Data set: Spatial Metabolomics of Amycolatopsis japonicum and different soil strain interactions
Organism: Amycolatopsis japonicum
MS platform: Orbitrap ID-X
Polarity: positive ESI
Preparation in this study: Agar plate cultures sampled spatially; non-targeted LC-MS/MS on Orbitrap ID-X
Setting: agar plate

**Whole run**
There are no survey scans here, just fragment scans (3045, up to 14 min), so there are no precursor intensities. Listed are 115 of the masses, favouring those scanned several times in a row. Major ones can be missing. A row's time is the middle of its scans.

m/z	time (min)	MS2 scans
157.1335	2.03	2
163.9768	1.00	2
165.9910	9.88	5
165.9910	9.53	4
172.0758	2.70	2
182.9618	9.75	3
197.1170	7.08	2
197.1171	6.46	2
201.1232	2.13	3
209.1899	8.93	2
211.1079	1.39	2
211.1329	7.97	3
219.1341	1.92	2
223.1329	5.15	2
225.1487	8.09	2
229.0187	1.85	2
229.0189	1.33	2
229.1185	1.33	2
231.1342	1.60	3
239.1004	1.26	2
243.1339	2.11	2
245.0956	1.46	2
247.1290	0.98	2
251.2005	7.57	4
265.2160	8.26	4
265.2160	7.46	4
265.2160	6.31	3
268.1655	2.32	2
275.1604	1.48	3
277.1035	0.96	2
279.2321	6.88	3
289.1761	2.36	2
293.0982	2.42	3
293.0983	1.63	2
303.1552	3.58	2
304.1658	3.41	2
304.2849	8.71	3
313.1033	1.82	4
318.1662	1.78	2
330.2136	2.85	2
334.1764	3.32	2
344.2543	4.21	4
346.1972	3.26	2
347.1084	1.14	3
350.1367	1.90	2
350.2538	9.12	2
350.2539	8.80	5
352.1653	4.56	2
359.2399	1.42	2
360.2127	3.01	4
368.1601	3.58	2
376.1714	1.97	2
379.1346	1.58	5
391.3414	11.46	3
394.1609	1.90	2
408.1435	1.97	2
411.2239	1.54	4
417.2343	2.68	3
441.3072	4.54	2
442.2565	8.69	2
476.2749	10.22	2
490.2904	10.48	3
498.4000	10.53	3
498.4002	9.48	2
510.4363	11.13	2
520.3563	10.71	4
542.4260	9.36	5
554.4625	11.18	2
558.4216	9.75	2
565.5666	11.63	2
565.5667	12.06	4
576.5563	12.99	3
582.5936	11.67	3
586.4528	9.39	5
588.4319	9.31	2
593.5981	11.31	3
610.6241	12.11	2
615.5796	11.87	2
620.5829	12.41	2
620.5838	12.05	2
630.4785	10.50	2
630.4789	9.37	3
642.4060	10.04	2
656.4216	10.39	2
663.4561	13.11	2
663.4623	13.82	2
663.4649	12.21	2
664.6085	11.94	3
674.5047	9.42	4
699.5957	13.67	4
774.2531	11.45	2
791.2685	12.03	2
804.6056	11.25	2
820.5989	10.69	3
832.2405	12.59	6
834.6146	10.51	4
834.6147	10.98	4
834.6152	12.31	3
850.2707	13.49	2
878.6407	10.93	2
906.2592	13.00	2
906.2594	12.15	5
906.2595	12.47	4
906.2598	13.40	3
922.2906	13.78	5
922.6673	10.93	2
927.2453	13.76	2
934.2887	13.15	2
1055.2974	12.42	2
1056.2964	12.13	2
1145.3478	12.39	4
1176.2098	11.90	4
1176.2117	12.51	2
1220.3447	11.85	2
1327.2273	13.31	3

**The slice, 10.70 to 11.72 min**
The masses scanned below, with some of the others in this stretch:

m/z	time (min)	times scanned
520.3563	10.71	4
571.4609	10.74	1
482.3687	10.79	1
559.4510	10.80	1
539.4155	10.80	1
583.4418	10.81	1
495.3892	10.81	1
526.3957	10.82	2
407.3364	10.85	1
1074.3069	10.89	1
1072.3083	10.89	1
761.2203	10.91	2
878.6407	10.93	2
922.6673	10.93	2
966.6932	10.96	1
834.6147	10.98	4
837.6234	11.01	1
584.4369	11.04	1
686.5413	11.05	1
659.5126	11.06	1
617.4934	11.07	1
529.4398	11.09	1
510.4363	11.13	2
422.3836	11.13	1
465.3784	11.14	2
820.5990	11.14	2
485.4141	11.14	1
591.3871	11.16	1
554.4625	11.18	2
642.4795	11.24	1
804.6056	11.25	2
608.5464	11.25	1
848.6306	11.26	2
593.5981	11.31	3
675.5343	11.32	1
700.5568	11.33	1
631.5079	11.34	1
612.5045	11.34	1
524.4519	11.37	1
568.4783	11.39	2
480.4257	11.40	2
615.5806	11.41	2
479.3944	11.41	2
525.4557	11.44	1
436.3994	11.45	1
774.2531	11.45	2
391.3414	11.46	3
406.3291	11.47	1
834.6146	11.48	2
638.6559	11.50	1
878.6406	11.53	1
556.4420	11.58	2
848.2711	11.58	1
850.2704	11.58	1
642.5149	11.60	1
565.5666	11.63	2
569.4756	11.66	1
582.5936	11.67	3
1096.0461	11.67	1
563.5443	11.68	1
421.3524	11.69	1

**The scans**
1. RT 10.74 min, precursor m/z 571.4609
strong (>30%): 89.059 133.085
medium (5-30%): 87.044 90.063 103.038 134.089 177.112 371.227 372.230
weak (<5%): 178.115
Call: Likely formula C29H60O9 ([M+NH4]+, ion C29H64NO9+). Likely class: Organooxygen compounds. What was isolated is the M+1 isotope of that ion.

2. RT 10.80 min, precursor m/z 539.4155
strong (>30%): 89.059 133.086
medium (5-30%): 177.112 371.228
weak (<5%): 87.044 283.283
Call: Likely Octaethylene glycol monododecyl ether, CCCCCCCCCCCCOCCOCCOCCOCCOCCOCCOCCOCCO or a close isomer (C28H58O9, [M+H]+). Likely class: Organooxygen compounds.
Fragment ions: 87.044 = C4H7O2+; 89.059 = C4H9O2+; 133.086 = C6H13O3+; 177.112 = C8H17O4+; 371.228 = C16H35O9+ loss of C12H24

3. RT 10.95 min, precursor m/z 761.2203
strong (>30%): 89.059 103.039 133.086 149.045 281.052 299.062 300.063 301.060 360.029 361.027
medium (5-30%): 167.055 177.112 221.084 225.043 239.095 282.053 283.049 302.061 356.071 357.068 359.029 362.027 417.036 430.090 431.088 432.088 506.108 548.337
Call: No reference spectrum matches. No formula scored well. Low-mass fragments fit 133.086 C6H13O3+, 103.039 C4H7O3+, 89.059 C4H9O2+. Often a marker: 133.086 (polyethylene glycol unit), 89.059 (polyethylene glycol unit); isomers are possible.

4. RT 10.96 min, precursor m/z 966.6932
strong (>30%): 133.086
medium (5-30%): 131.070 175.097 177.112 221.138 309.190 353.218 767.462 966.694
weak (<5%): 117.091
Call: Likely formula C47H96O18 ([M+NH4]+, ion C47H100NO18+).
Fragment ions: 117.091 = C6H13O2+; 131.070 = C6H11O3+; 133.086 = C6H13O3+; 175.097 = C8H15O4+; 177.112 = C8H17O4+; 221.138 = C10H21O5+; 309.190 = C14H29O7+; 767.462 = C34H71O18+ loss of C13H29N; 966.694 = precursor

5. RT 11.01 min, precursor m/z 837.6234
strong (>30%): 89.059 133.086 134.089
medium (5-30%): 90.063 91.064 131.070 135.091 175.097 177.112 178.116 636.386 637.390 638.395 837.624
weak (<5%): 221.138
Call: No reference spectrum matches. No formula scored well. Low-mass fragments fit 133.086 C6H13O3+, 131.070 C6H11O3+, 89.059 C4H9O2+. Often a marker: 133.086 (polyethylene glycol unit), 89.059 (polyethylene glycol unit); isomers are possible.

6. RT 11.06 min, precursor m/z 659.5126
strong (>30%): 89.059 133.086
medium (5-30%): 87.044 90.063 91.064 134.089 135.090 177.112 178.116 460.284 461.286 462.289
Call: Best ion formula, uncertain: C33H72NO11+. What was isolated is the M+1 isotope of that ion.

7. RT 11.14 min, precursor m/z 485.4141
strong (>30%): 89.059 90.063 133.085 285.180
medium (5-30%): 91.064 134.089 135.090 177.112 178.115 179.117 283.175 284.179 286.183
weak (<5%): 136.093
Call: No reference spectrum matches. No formula scored well. Low-mass fragments fit 133.085 C6H13O3+, 89.059 C4H9O2+. Often a marker: 133.085 (polyethylene glycol unit), 89.059 (polyethylene glycol unit); isomers are possible.

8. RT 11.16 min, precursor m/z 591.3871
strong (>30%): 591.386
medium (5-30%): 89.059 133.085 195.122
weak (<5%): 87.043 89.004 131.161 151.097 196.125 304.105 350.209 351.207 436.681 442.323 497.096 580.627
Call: Likely formula C29H60O9 ([M+K]+, ion C29H60KO9+). This ion alone may not settle the call.
Fragment ions: 87.043 = C4H7O2+; 89.059 = C4H9O2+; 133.085 = C6H13O3+; 151.097 = C6H15O4+; 195.122 = C8H19O5+; 591.386 = precursor

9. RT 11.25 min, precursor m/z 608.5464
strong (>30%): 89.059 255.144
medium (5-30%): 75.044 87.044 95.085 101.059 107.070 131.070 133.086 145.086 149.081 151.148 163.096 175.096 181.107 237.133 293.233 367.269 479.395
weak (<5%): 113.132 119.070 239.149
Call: Likely formula C34H70O7 ([M+NH4]+, ion C34H74NO7+).
Fragment ions: 75.044 = C3H7O2+; 87.044 = C4H7O2+; 95.085 = C7H11+; 101.059 = C5H9O2+; 107.070 = C4H11O3+; 113.132 = C8H17+; 119.070 = C5H11O3+; 131.070 = C6H11O3+; 145.086 = C7H13O3+; 149.081 = C6H13O4+; 151.148 = C11H19+; 163.096 = C7H15O4+; 175.096 = C8H15O4+; 181.107 = C7H17O5+; 237.133 = C10H21O6+; 255.144 = C10H23O7+; 367.269 = C18H39O7+

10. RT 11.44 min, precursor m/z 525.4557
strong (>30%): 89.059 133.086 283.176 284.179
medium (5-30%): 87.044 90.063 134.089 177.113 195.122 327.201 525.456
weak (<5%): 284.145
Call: Likely formula C28H58O7 ([M+NH4]+, ion C28H62NO7+). What was isolated is the M+1 isotope of that ion.

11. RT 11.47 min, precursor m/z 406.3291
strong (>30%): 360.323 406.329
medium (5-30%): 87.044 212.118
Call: Likely formula C23H45NO3 ([M+Na]+, ion C23H45NNaO3+).
Possible structures for C23H45NO3 [M+Na]+ (probability): 20% Serinolamide A, CCCCCCCCCCCCCC=CCCC(=O)N(C)C(CO)COC; 3% 11-(dodecanoylamino)undecanoic acid, CCCCCCCCCCCC(=O)NCCCCCCCCCCC(=O)O; 77% not listed
Fragment ions: 87.044 = C4H7O2+; 360.323 = C22H43NNaO+ loss of CH2O2; 406.329 = precursor

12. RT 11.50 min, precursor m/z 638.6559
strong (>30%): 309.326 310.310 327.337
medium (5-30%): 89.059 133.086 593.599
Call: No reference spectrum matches. Candidate ion formulas, none certain: C40H84N3O2+ 0.48. Low-mass fragments fit 133.086 C6H13O3+, 89.059 C4H9O2+.

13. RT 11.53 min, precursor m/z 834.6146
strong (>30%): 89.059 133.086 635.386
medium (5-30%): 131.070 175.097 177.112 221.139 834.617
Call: Likely formula C41H84O15 ([M+NH4]+, ion C41H88NO15+). Likely class: Organooxygen compounds. This scan alone may not settle the call.
Possible structures for C41H84O15 [M+NH4]+ (probability): 35% CCCCCCCCCCCCCOCCOCCOCCOCCOCCOCCOCCOCCOCCOCCOCCOCCOCCOCCO; 3% CC(C)CCCCCCCCCCOCCOCCOCCOCCOCCOCCOCCOCCOCCOCCOCCOCCOCCOCCO; 62% not listed
Fragment ions: 89.059 = C4H9O2+; 131.070 = C6H11O3+; 133.086 = C6H13O3+; 175.097 = C8H15O4+; 177.112 = C8H17O4+; 221.139 = C10H21O5+; 635.386 = C28H59O15+ loss of C13H29N; 834.617 = precursor

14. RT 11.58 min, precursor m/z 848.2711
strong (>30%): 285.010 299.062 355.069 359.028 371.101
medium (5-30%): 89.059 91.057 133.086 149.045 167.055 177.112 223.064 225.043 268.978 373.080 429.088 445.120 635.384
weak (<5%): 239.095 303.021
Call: Reads as siloxane background ion.

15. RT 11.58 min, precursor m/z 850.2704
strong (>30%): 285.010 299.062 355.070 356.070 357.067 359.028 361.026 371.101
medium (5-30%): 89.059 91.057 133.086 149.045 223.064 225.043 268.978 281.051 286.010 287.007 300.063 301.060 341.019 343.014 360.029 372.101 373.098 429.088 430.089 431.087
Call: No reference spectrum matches. No formula scored well. Low-mass fragments fit 133.086 C6H13O3+, 89.059 C4H9O2+. Often a marker: 89.059 (polyethylene glycol unit); isomers are possible.

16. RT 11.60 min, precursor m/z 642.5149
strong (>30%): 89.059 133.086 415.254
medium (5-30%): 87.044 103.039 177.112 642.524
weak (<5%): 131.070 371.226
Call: Likely formula C33H68O10 ([M+NH4]+, ion C33H72NO10+).
Possible structures for C33H68O10 [M+NH4]+ (probability): 46% CCCCCCCCCCCCCCCOCCOCCOCCOCCOCCOCCOCCOCCOCCO; 3% CCCCCCCCCCCCCC(C)OCCOCCOCCOCCOCCOCCOCCOCCOCCO (in silico); 51% not listed
Fragment ions: 87.044 = C4H7O2+; 89.059 = C4H9O2+; 103.039 = C4H7O3+; 131.070 = C6H11O3+; 133.086 = C6H13O3+; 177.112 = C8H17O4+; 371.226 = C16H35O9+; 415.254 = C18H39O10+

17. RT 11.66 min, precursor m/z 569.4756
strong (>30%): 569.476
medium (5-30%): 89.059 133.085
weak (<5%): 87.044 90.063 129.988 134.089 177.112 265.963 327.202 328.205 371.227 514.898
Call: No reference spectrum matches. No formula scored well. Low-mass fragments fit 133.085 C6H13O3+, 89.059 C4H9O2+, 87.044 C4H7O2+. Often a marker: 133.085 (polyethylene glycol unit), 89.059 (polyethylene glycol unit); isomers are possible.

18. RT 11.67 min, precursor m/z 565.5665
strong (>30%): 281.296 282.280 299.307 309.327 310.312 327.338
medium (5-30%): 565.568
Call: Best ion formula, uncertain: C36H73N2O2+. This spectrum alone may not be enough to confirm it.

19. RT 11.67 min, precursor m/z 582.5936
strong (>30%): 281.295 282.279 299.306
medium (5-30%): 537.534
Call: Tentatively N-[2-(hexadecanoylamino)ethyl]octadecanamide, CCCCCCCCCCCCCCCCCC(=O)NCCNC(=O)CCCCCCCCCCCCCCC or a related isomer (C36H72N2O2, [M+NH4]+).
Fragment ions: 281.295 = C18H37N2+; 282.279 = C18H36NO+; 299.306 = C18H39N2O+; 537.534 = C34H69N2O2+ loss of C2H7N

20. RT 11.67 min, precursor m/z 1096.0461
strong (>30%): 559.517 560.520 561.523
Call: Composition C68H136N4NaO4+; not identified further. This ion alone may not settle the call. Much of the strong signal is not assigned to this ion.

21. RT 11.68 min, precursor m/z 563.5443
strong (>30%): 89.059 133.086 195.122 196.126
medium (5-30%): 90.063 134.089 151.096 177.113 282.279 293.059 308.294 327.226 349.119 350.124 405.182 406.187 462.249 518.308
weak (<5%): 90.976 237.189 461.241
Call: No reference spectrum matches. No formula scored well. Low-mass fragments fit 133.086 C6H13O3+, 89.059 C4H9O2+. Often a marker: 133.086 (polyethylene glycol unit), 89.059 (polyethylene glycol unit); isomers are possible.

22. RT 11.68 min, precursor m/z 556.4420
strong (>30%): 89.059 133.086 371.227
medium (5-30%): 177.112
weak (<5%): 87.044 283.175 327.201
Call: Likely Octaethylene glycol monododecyl ether, CCCCCCCCCCCCOCCOCCOCCOCCOCCOCCOCCOCCO or a close isomer (C28H58O9, [M+NH4]+). Likely class: Organooxygen compounds.
Fragment ions: 87.044 = C4H7O2+; 89.059 = C4H9O2+; 133.086 = C6H13O3+; 177.112 = C8H17O4+; 283.175 = C12H27O7+; 327.201 = C14H31O8+; 371.227 = C16H35O9+ loss of C12H27N

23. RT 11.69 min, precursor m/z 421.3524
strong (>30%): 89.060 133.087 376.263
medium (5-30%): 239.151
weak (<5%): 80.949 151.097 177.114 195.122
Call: Best ion formula, uncertain: C23H49O6+. This ion alone may not settle the call.
Fragment ions: 151.097 = C6H15O4+; 195.122 = C8H19O5+

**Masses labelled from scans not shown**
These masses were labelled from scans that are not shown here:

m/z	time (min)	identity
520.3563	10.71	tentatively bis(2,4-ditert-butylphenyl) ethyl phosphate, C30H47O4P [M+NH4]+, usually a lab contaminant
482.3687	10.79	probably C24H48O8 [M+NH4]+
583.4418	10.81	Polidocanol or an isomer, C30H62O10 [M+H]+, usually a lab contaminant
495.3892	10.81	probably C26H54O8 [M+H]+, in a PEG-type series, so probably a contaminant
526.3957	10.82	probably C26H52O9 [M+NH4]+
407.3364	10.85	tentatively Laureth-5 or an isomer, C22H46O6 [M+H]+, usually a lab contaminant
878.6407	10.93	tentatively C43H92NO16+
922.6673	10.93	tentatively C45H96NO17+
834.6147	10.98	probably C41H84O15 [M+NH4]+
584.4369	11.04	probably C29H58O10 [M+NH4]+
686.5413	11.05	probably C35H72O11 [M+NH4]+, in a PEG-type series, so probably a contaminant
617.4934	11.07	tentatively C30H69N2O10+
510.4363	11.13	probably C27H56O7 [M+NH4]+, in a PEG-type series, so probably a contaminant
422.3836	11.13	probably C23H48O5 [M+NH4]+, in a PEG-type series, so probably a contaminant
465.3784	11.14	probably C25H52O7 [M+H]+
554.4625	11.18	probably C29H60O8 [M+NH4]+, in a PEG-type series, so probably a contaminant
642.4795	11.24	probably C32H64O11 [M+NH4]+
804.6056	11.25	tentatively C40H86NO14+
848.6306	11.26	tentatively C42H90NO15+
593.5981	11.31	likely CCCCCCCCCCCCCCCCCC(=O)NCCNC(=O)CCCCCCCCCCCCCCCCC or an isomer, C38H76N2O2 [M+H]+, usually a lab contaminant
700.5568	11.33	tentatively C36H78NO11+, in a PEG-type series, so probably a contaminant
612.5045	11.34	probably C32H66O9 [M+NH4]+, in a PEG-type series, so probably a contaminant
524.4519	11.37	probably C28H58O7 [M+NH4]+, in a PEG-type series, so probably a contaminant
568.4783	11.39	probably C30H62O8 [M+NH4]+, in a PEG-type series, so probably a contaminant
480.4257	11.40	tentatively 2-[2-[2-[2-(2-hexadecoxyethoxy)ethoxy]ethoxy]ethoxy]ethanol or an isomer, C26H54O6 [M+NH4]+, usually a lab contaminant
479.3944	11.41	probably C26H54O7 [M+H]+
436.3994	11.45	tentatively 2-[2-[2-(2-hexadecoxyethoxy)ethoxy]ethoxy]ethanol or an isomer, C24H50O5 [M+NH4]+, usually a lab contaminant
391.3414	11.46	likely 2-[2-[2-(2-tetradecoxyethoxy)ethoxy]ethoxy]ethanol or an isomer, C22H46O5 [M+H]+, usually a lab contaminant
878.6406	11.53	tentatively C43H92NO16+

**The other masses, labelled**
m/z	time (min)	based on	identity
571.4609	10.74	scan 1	perhaps an isotope peak of C29H64NO9+
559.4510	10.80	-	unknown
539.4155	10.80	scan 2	likely Octaethylene glycol monododecyl ether or an isomer, C28H58O9 [M+H]+, usually a lab contaminant
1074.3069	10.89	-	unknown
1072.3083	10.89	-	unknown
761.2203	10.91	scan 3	unknown
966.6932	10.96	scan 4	probably C47H96O18 [M+NH4]+
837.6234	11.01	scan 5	unknown
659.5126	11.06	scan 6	perhaps an isotope peak of C33H72NO11+
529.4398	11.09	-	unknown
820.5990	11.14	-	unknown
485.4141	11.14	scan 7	unknown
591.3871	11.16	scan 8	probably C29H60O9 [M+K]+
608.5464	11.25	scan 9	probably C34H70O7 [M+NH4]+
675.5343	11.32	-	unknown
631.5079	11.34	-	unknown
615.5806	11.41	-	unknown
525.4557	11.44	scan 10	perhaps an isotope peak of C28H62NO7+
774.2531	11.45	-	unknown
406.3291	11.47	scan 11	probably C23H45NO3 [M+Na]+
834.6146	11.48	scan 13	probably C41H84O15 [M+NH4]+
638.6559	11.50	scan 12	unknown
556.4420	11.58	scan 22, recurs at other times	likely Octaethylene glycol monododecyl ether or an isomer, C28H58O9 [M+NH4]+, usually a lab contaminant (perhaps background, or a peak's tail)
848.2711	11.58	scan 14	probably a siloxane background ion
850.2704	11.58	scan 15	unknown
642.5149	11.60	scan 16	probably C33H68O10 [M+NH4]+, in a PEG-type series, so probably a contaminant
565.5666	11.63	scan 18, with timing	probably [M+H]+ of the molecule that gives 582.5936 (tentatively N-[2-(hexadecanoylamino)ethyl]octadecanamide or an isomer), usually a lab contaminant
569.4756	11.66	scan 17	unknown
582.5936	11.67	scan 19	tentatively N-[2-(hexadecanoylamino)ethyl]octadecanamide or an isomer, C36H72N2O2 [M+NH4]+, usually a lab contaminant
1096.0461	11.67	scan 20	probably C68H136N4NaO4+ (the spectrum may be mixed)
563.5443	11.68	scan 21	unknown
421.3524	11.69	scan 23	tentatively C23H49O6+

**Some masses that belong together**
- At 11.67 min, 2 masses probably come from one molecule, tentatively N-[2-(hexadecanoylamino)ethyl]octadecanamide or an isomer (C36H72N2O2), usually a lab contaminant: 582.5936 [M+NH4]+ and 565.5666 [M+H]+.